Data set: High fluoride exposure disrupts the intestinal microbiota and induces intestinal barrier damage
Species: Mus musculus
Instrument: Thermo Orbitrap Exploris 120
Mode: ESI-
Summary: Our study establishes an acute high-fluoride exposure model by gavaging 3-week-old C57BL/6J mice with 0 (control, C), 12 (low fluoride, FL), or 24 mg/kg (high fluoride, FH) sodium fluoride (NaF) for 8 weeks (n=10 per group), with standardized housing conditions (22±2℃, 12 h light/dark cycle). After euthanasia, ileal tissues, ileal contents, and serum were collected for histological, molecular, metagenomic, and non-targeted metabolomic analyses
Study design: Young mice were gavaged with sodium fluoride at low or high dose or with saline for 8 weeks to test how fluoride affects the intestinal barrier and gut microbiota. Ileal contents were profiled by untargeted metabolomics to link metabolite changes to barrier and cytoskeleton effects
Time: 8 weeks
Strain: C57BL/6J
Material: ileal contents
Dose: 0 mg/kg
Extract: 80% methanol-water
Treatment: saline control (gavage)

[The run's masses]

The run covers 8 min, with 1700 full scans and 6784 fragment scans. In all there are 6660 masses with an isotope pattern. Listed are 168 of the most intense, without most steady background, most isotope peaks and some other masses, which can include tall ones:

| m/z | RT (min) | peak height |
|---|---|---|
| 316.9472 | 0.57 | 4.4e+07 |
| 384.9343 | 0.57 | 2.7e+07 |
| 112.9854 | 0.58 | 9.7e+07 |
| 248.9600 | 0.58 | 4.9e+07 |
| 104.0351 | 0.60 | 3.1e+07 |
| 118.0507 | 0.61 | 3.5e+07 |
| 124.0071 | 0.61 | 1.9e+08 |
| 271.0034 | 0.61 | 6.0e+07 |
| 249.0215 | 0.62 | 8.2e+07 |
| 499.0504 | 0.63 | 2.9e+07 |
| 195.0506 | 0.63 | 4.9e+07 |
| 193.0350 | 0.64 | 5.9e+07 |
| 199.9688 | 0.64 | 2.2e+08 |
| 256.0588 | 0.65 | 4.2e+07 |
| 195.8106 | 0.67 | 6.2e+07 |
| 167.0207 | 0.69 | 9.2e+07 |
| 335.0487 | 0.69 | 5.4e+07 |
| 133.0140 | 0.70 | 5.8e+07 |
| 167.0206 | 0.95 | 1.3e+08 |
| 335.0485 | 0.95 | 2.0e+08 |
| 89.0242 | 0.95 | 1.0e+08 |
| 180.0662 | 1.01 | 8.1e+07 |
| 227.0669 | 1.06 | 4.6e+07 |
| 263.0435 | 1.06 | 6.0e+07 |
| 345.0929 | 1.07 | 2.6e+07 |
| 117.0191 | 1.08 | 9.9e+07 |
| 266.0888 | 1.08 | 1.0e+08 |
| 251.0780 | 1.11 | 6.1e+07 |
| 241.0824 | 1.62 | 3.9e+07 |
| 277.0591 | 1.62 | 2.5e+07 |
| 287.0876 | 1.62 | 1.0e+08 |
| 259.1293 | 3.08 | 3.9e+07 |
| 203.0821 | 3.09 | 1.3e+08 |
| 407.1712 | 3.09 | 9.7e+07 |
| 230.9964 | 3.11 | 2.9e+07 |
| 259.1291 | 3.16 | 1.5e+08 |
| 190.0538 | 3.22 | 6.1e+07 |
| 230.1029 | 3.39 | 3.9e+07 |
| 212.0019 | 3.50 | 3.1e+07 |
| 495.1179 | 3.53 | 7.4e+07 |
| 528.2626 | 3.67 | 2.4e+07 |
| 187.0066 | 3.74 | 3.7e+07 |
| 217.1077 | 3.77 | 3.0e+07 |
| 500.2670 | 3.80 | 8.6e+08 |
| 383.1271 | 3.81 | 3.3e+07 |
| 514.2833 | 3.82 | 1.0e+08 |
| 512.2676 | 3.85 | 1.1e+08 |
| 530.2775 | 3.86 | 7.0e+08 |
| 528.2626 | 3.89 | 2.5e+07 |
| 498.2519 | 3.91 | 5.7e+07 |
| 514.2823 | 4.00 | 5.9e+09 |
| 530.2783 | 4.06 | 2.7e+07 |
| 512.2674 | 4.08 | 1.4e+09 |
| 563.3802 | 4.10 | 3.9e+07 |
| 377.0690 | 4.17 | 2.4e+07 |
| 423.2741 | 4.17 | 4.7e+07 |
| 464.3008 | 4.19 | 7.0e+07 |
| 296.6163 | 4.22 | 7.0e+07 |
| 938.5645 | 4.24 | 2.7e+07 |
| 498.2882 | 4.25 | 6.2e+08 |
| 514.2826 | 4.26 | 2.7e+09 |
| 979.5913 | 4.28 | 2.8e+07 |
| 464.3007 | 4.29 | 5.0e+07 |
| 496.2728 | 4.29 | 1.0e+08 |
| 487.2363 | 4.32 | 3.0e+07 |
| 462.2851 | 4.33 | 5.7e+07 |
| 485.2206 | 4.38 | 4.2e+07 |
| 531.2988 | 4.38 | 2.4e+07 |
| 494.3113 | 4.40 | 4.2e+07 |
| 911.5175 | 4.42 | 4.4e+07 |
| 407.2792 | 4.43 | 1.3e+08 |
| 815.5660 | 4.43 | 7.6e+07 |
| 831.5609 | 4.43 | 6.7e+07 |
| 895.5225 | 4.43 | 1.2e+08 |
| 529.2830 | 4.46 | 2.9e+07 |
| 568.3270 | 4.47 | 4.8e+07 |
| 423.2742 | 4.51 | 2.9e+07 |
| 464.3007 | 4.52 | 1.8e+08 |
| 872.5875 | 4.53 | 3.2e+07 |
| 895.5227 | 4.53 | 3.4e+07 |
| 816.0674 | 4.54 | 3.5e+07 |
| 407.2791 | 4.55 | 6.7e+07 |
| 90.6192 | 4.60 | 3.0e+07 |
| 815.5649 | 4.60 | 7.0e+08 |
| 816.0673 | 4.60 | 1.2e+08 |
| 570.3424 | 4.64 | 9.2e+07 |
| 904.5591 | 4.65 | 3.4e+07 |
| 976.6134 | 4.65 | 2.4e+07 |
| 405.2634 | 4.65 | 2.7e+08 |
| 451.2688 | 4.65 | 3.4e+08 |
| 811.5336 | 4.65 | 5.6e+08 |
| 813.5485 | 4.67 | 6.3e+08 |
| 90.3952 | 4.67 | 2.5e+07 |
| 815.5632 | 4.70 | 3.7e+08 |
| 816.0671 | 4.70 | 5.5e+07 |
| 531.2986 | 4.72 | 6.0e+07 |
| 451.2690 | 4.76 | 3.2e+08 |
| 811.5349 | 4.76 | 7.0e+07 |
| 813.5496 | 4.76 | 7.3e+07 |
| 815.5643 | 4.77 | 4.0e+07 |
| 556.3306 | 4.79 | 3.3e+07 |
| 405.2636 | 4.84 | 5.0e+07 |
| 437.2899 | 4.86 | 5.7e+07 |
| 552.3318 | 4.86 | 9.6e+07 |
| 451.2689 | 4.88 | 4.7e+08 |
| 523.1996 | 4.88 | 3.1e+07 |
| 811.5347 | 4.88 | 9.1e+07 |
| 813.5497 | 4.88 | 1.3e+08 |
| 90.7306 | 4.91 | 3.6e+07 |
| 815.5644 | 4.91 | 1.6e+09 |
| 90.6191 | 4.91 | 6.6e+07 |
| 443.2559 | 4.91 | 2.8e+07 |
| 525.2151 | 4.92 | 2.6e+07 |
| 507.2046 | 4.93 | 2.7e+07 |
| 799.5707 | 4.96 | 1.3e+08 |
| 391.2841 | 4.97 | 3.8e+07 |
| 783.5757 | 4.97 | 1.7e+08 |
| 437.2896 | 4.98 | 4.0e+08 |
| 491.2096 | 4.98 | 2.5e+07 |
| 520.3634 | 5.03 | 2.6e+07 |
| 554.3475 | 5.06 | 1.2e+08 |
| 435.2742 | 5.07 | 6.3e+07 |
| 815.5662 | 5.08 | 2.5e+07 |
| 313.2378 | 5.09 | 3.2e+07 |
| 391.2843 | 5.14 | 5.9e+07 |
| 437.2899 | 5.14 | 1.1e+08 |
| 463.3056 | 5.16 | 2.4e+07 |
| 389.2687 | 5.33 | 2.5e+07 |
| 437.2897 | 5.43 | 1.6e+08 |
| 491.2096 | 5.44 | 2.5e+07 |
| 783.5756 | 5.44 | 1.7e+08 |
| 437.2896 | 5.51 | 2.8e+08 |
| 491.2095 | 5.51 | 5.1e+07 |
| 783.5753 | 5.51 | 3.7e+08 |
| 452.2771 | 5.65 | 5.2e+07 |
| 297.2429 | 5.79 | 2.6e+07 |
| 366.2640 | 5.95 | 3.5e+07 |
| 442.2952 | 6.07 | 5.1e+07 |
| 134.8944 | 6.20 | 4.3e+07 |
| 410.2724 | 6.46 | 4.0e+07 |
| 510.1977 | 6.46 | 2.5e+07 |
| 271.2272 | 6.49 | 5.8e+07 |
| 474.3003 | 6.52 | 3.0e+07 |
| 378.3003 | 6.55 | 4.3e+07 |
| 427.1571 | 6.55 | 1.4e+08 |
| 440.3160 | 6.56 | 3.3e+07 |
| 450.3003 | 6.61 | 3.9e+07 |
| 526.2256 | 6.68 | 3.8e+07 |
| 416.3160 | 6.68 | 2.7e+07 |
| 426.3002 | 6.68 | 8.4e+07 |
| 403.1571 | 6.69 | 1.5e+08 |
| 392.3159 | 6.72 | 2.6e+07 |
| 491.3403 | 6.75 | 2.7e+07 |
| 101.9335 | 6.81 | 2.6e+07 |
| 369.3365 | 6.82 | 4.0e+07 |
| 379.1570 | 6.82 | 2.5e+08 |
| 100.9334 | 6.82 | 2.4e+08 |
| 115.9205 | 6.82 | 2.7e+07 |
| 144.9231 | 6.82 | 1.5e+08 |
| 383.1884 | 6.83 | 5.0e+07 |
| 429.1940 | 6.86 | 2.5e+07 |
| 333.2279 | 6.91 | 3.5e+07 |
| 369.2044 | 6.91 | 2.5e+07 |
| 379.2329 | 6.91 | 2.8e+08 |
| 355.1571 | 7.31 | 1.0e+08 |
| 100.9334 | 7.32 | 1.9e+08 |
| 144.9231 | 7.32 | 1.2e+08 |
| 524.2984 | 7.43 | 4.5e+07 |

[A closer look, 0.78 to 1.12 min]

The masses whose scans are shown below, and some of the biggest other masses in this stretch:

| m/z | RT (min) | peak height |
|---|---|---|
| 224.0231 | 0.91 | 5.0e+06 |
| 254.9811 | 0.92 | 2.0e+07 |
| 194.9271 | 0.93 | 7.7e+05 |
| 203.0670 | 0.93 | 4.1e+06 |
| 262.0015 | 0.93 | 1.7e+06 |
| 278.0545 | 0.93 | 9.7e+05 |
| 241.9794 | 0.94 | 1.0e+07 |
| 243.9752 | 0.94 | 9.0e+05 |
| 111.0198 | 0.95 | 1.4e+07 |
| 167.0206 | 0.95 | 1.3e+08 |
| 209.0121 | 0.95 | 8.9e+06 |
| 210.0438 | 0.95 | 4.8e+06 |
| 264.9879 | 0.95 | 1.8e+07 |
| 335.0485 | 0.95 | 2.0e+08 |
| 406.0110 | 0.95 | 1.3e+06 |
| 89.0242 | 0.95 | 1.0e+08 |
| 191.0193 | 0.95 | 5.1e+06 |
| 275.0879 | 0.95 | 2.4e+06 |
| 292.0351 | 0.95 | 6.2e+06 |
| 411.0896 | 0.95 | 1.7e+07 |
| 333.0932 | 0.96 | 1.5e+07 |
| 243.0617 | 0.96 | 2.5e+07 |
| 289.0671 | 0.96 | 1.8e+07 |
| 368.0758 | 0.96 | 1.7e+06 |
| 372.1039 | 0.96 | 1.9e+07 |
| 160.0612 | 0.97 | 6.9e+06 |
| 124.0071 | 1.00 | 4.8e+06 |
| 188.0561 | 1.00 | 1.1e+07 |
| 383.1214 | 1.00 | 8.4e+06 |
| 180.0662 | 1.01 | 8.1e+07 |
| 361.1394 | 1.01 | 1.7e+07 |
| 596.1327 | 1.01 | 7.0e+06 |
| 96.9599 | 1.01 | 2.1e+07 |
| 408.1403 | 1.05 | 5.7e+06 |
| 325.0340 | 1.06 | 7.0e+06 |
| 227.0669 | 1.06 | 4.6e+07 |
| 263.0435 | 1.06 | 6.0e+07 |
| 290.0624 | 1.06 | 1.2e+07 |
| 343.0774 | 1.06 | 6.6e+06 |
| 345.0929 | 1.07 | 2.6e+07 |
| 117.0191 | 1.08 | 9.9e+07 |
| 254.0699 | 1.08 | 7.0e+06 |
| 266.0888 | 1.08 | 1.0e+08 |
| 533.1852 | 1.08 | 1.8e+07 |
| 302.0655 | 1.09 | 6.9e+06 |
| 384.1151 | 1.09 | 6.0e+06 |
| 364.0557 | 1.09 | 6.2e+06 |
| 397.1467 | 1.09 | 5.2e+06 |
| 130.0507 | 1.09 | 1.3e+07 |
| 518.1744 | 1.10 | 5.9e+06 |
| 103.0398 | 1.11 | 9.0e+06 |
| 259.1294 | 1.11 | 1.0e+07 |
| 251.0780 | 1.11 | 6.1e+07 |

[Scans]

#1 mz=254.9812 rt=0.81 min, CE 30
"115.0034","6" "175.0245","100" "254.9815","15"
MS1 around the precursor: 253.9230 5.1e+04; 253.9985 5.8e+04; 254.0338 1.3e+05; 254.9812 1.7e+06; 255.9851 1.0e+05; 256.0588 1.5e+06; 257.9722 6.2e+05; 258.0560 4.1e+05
C6H7O9S-; most likely C6H8O9S as [M-H]-. No structure assigned. Estimated probability 0.98.
Fragment ions:
  m/z 254.9815 precursor
  m/z 175.0245 C6H7O6-
  m/z 115.0034 C4H3O4-
Ranked candidates for C6H8O9S [M-H]-:
  ascorbic acid 2-sulfate, O=C1OC(C(O)CO)C(O)=C1OS(=O)(=O)O (0.26)
  Ascorbic acid 3-sulfate, O=C1OC(C(O)CO)C(OS(=O)(=O)O)=C1O (0.08)
  something else (0.66)

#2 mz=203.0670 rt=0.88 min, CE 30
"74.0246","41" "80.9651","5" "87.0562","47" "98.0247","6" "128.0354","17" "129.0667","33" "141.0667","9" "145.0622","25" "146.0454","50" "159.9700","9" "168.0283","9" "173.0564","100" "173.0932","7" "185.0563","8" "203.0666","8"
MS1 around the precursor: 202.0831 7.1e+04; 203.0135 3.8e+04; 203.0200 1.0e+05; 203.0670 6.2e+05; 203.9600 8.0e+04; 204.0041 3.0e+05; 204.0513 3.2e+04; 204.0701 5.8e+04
Tentatively 2-[[(2S)-2-acetamido-3-hydroxypropanoyl]amino]acetic acid, CC(=O)NC(CO)C(=O)NCC(=O)O or a related isomer (C7H12N2O5, [M-H]-). Estimated probability 0.53. Class: Carboxylic acids and derivatives.
Fragment ions:
  m/z 203.0666 precursor
  m/z 185.0563 C7H9N2O4-
  m/z 173.0564 C6H9N2O4-
  m/z 146.0454 C5H8NO4-
  m/z 145.0622 C5H9N2O3-
  m/z 141.0667 C6H9N2O2-
  m/z 129.0667 C5H9N2O2-
  m/z 128.0354 C5H6NO3-
  m/z 98.0247 C4H4NO2-
  m/z 87.0562 C3H7N2O-
  m/z 74.0246 C2H4NO2-

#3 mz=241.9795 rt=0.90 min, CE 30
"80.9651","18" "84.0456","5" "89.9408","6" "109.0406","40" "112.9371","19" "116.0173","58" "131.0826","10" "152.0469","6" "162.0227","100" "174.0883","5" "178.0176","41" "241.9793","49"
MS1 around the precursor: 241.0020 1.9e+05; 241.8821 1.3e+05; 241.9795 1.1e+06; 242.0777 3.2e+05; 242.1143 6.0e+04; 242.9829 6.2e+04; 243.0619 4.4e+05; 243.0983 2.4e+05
C5H8NO6S2-; most likely C5H9NO6S2 as [M-H]-. No structure assigned. Estimated probability 0.98. Class: Carboxylic acids and derivatives.
Fragment ions:
  m/z 241.9793 precursor
  m/z 178.0176 C5H8NO4S-
  m/z 162.0227 C5H8NO3S-
  m/z 116.0173 C4H6NOS-
  m/z 112.9371 HO3S2-
  m/z 84.0456 C4H6NO-
  m/z 80.9651 HO3S-
Ranked candidates for C5H9NO6S2 [M-H]-:
  CC(=O)NC(CSS(=O)(=O)O)C(=O)O (in silico) (0.22)
  something else (0.78)

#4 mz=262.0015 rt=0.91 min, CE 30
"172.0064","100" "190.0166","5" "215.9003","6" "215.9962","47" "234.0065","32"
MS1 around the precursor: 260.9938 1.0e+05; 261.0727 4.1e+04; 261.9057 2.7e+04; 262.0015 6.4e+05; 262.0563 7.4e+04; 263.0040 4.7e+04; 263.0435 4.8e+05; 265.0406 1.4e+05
Ion formula probably C8H8NO7S-. Estimated probability 0.60.
Fragment ions:
  m/z 234.0065 C7H8NO6S-
  m/z 215.9962 C7H6NO5S-
  m/z 172.0064 C6H6NO3S-

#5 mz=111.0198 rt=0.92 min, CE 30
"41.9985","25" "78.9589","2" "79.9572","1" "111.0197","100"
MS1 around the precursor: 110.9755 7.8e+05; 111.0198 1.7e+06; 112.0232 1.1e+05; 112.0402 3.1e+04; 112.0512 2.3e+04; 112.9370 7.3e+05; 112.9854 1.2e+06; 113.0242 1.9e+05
Ion formula C4H3N2O2-; adduct and structure open. Possibly formed in the source. Estimated probability 0.99.
Fragment ions:
  m/z 111.0197 precursor
  m/z 41.9985 CNO-

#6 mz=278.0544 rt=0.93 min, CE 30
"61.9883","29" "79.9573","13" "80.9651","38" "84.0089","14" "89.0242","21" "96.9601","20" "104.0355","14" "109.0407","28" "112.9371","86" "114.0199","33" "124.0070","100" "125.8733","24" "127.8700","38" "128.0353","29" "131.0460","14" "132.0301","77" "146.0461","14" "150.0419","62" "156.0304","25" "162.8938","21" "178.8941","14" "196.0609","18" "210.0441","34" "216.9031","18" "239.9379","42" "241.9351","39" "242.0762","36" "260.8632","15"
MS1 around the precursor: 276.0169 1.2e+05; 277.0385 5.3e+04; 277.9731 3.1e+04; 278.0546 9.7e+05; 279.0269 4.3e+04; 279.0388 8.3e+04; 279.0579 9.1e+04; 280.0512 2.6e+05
Reads as inorganic or metal-containing ion. A better scan would help confirm this. Estimated probability 0.78.

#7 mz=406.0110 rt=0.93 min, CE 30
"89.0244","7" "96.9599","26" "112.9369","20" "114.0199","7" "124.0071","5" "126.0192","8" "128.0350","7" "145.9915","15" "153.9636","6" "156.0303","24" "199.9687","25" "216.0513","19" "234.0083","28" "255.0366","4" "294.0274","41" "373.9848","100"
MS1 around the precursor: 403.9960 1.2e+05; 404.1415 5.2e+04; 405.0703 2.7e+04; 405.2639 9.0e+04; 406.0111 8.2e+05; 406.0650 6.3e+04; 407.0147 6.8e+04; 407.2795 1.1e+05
Losses from the precursor: CH4O to 373.9848. Formula: undetermined. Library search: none.

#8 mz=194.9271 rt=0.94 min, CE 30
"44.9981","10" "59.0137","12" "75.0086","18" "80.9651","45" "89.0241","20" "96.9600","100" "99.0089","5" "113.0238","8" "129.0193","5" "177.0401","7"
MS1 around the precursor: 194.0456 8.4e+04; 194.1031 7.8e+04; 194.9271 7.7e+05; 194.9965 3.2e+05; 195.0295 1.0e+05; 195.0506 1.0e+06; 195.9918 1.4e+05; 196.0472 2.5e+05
Reads as inorganic or metal-containing ion. A better scan would help confirm this. Estimated probability 0.78. The spectrum may be mixed.

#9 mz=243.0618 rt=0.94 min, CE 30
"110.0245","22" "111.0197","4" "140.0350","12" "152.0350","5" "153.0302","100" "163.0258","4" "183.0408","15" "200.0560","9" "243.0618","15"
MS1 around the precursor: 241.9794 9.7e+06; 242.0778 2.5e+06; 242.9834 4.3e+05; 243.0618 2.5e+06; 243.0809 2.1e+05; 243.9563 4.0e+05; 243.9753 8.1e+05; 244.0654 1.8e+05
Pseudouridine, C9H12N2O6, [M-H]-, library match (level 2). SMILES OCC1OC(c2cnc(O)nc2O)C(O)C1O. Belongs to Nucleosides, nucleotides, and analogues / Nucleoside and nucleotide analogues.
Fragment ions:
  m/z 243.0618 precursor
  m/z 183.0408 C7H7N2O4-
  m/z 153.0302 C6H5N2O3-
  m/z 140.0350 C6H6NO3-
  m/z 111.0197 C4H3N2O2-
  m/z 110.0245 C5H4NO2-

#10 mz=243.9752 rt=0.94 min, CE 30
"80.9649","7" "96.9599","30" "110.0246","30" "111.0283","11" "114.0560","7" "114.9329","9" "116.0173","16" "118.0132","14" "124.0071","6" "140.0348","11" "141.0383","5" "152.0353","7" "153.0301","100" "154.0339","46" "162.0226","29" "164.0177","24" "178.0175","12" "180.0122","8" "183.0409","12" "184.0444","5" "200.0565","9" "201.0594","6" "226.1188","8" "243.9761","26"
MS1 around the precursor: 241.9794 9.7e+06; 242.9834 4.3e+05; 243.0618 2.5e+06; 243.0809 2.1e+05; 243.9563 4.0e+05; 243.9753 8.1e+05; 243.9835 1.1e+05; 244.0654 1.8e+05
Losses from the precursor: SO3 to 164.0177. Formula: undetermined. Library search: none.

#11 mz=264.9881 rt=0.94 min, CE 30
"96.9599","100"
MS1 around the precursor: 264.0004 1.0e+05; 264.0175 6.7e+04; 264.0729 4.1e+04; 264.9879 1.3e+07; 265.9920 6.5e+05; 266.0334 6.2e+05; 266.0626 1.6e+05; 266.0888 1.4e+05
Reads as inorganic or metal-containing ion. A better scan would help confirm this. Estimated probability 0.78.

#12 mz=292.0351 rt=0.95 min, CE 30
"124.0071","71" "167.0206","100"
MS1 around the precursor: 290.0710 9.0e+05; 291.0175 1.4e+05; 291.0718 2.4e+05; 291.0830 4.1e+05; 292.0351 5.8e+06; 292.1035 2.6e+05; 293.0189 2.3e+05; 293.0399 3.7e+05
Best formula C7H11N5O6S as [M-H]-; not identified further.
Fragment ions:
  m/z 167.0206 C5H3N4O3-
  m/z 124.0071 C2H6NO3S-

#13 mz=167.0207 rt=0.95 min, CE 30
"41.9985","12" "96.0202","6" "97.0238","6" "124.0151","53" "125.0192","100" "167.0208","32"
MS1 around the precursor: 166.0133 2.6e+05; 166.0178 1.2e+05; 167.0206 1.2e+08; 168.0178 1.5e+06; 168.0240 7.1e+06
[M-H]- of C5H4N4O3, probably Uric acid, O=c1[nH]c(=O)c2[nH]c(O)nc2[nH]1. Much of the strong signal is not assigned to this ion.

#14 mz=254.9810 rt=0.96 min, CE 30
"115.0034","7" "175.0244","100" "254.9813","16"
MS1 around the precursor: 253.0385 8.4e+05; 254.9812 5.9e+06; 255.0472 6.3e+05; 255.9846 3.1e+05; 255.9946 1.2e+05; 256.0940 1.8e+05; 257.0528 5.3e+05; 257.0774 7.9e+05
C6H7O9S-; most likely C6H8O9S as [M-H]-. No structure assigned. Estimated probability 0.99.
Fragment ions:
  m/z 254.9813 precursor
  m/z 175.0244 C6H7O6-
  m/z 115.0034 C4H3O4-
Ranked candidates for C6H8O9S [M-H]-:
  ascorbic acid 2-sulfate, O=C1OC(C(O)CO)C(O)=C1OS(=O)(=O)O (0.26)
  Ascorbic acid 3-sulfate, O=C1OC(C(O)CO)C(OS(=O)(=O)O)=C1O (0.08)
  something else (0.66)

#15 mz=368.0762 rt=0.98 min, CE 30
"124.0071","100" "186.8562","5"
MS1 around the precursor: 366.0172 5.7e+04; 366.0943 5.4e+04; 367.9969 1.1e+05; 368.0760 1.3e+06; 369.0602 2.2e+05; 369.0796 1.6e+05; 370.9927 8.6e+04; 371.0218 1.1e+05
Candidate ion formulas, none certain: C11H18N3O9S- 0.76. The first would be C11H19N3O9S as [M-H]-. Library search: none.

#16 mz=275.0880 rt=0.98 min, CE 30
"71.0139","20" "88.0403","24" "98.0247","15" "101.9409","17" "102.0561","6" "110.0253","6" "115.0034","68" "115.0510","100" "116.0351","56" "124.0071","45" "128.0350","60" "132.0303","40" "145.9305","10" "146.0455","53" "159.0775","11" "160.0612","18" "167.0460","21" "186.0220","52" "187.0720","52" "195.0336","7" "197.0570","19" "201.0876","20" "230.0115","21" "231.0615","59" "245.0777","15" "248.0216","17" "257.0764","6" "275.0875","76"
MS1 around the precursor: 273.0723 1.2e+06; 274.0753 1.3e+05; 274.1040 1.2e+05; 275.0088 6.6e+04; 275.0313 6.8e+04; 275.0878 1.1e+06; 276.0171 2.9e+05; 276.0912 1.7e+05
Ion formula C10H15N2O7-; adduct and structure open. Estimated probability 1.00. Class: Carboxylic acids and derivatives.
Fragment ions:
  m/z 275.0875 precursor
  m/z 257.0764 C10H13N2O6-
  m/z 245.0777 C9H13N2O6-
  m/z 231.0615 C8H11N2O6-
  m/z 201.0876 C8H13N2O4-
  m/z 197.0570 C8H9N2O4-
  m/z 187.0720 C7H11N2O4-
  m/z 167.0460 C7H7N2O3-
  m/z 160.0612 C6H10NO4-
  m/z 159.0775 C6H11N2O3-
  m/z 146.0455 C5H8NO4-
  m/z 132.0303 C4H6NO4-
  m/z 128.0350 C5H6NO3-
  m/z 116.0351 C4H6NO3-
  m/z 115.0510 C4H7N2O2-
  m/z 115.0034 C4H3O4-
  m/z 110.0253 C5H4NO2-
  m/z 102.0561 C4H8NO2-
  m/z 98.0247 C4H4NO2-
  m/z 88.0403 C3H6NO2-
  m/z 71.0139 C3H3O2-

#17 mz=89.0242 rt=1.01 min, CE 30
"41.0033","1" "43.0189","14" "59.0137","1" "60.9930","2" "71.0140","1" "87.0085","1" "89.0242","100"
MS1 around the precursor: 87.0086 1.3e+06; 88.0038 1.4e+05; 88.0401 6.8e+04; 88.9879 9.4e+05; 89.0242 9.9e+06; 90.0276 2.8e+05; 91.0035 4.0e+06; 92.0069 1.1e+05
Ion formula C3H5O3-; adduct and structure open. Estimated probability 1.00.
Fragment ions:
  m/z 89.0242 precursor
  m/z 71.0140 C3H3O2-
  m/z 60.9930 CHO3-
  m/z 59.0137 C2H3O2-
  m/z 43.0189 C2H3O-
  m/z 41.0033 C2HO-

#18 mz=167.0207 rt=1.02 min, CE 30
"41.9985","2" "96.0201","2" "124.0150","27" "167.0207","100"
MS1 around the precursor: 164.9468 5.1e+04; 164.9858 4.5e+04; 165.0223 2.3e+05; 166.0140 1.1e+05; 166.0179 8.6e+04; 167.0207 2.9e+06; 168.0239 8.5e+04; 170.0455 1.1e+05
Neutral formula C5H4N4O3 ([M-H]-); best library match Uric acid, SMILES O=c1[nH]c(=O)c2[nH]c(=O)[nH]c2[nH]1. Belongs to Organoheterocyclic compounds > Imidazopyrimidines.
Fragment ions:
  m/z 167.0207 precursor
  m/z 124.0150 C4H2N3O2-
  m/z 96.0201 C3H2N3O-

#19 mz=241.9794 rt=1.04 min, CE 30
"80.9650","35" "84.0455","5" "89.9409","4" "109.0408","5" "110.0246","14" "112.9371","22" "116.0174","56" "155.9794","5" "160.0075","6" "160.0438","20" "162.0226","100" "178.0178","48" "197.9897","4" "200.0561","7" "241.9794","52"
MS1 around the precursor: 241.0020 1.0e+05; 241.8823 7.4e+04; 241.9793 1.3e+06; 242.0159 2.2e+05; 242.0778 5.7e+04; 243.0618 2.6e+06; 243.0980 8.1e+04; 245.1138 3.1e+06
C5H8NO6S2-; most likely C5H9NO6S2 as [M-H]-. No structure assigned. Estimated probability 0.98. Class: Carboxylic acids and derivatives.
Fragment ions:
  m/z 241.9794 precursor
  m/z 197.9897 C4H8NO4S2-
  m/z 178.0178 C5H8NO4S-
  m/z 162.0226 C5H8NO3S-
  m/z 160.0075 C5H6NO3S-
  m/z 155.9794 C2H6NO3S2-
  m/z 116.0174 C4H6NOS-
  m/z 112.9371 HO3S2-
  m/z 110.0246 C5H4NO2-
  m/z 84.0455 C4H6NO-
  m/z 80.9650 HO3S-
Ranked candidates for C5H9NO6S2 [M-H]-:
  CC(=O)NC(CSS(=O)(=O)O)C(=O)O (in silico) (0.22)
  something else (0.78)

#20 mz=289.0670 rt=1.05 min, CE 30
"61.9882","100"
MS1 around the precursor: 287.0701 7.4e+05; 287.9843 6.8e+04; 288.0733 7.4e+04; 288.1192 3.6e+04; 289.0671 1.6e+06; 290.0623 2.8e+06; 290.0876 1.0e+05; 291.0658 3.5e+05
Elutes with scan 9, and together they fit one molecule, C9H12N2O6, as [M-H]- there and [M+HCOO]- here. That would make the ion C10H13N2O8-.

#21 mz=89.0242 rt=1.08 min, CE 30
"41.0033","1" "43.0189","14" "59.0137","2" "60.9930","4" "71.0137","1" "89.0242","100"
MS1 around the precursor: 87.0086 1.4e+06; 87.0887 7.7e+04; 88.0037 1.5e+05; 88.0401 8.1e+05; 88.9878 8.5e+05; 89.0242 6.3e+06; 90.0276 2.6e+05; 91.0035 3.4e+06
Ion formula C3H5O3-; adduct and structure open. Possibly formed in the source. Estimated probability 1.00.
Fragment ions:
  m/z 89.0242 precursor
  m/z 71.0137 C3H3O2-
  m/z 60.9930 CHO3-
  m/z 59.0137 C2H3O2-
  m/z 43.0189 C2H3O-
  m/z 41.0033 C2HO-

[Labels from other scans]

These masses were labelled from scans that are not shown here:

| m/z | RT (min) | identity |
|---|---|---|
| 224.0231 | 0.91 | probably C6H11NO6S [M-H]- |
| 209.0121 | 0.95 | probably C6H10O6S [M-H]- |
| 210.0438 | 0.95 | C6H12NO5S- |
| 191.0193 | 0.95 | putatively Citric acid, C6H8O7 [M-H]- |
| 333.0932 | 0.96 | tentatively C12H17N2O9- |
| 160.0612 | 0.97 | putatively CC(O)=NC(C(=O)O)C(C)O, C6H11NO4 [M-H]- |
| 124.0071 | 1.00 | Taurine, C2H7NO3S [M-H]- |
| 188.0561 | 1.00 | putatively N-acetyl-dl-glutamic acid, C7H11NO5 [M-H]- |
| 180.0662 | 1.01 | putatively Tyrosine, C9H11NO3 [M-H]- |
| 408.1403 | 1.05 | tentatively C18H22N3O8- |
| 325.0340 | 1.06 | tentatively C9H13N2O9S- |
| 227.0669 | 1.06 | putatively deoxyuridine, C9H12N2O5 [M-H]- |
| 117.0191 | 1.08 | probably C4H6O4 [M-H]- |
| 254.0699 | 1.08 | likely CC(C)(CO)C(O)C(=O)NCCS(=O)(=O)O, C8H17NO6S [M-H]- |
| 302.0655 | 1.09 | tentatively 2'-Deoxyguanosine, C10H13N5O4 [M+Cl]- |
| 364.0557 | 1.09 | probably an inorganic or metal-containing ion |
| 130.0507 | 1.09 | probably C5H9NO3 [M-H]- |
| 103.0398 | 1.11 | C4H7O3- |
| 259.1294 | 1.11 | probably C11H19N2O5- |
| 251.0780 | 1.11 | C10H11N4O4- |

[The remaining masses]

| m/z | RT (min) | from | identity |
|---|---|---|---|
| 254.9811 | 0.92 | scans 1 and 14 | probably C6H8O9S [M-H]- |
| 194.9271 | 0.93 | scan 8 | probably an inorganic or metal-containing ion |
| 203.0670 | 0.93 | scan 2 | tentatively 2-[[(2S)-2-acetamido-3-hydroxypropanoyl]amino]acetic acid or an isomer, C7H12N2O5 [M-H]- |
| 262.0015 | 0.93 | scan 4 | tentatively C8H8NO7S- |
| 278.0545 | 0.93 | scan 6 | probably an inorganic or metal-containing ion |
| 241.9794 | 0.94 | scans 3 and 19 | probably C5H9NO6S2 [M-H]- |
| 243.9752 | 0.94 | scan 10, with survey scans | probably an isotope peak of 241.9794 |
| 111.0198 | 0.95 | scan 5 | C4H3N2O2- |
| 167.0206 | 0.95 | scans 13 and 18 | likely Uric acid, C5H4N4O3 [M-H]- (the spectrum may be mixed) |
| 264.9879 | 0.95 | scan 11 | probably an inorganic or metal-containing ion |
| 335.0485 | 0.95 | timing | probably [2M-H]- of the molecule that gives 167.0206 (likely Uric acid) |
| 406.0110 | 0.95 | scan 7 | unknown |
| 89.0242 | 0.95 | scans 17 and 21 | C3H5O3- |
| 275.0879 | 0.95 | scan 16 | C10H15N2O7- |
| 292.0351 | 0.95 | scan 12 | probably C7H11N5O6S [M-H]- |
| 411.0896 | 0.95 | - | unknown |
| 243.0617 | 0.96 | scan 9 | putatively Pseudouridine, C9H12N2O6 [M-H]- |
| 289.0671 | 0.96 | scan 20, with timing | probably [M+HCOO]- of the molecule that gives 243.0617 (putatively Pseudouridine) |
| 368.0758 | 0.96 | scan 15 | unknown |
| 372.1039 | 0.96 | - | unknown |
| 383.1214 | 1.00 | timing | probably [2M+Na-2H]- of the molecule that gives 180.0662 (putatively Tyrosine) |
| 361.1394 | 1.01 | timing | probably [2M-H]- of the molecule that gives 180.0662 (putatively Tyrosine) |
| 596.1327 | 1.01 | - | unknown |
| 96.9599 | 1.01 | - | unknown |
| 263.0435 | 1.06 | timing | probably [M+Cl]- of the molecule that gives 227.0669 (putatively deoxyuridine) |
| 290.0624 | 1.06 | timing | probably [M+NO3]- of the molecule that gives 227.0669 (putatively deoxyuridine) |
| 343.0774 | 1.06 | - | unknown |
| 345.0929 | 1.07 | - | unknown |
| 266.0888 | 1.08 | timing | probably [M-H]- of the molecule that gives 302.0655 (tentatively 2'-Deoxyguanosine) |
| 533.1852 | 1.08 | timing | probably [2M-H]- of the molecule that gives 302.0655 (tentatively 2'-Deoxyguanosine) |
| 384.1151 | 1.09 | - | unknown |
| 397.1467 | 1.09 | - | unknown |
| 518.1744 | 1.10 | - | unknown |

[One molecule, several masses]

- At 0.95 min, 2 masses probably come from one molecule, likely Uric acid (C5H4N4O3): 167.0206 [M-H]- and 335.0485 [2M-H]-.
- At 0.96 min, 2 masses probably come from one molecule, putatively Pseudouridine (C9H12N2O6): 243.0617 [M-H]- and 289.0671 [M+HCOO]-.
- At 1.01 min, 3 masses probably come from one molecule, putatively Tyrosine (C9H11NO3): 180.0662 [M-H]-, 361.1394 [2M-H]- and 383.1214 [2M+Na-2H]-.
- At 1.06 min, 3 masses probably come from one molecule, putatively deoxyuridine (C9H12N2O5): 227.0669 [M-H]-, 263.0435 [M+Cl]- and 290.0624 [M+NO3]-.
- At 1.09 min, 3 masses probably come from one molecule, tentatively 2'-Deoxyguanosine (C10H13N5O4): 302.0655 [M+Cl]-, 266.0888 [M-H]- and 533.1852 [2M-H]-.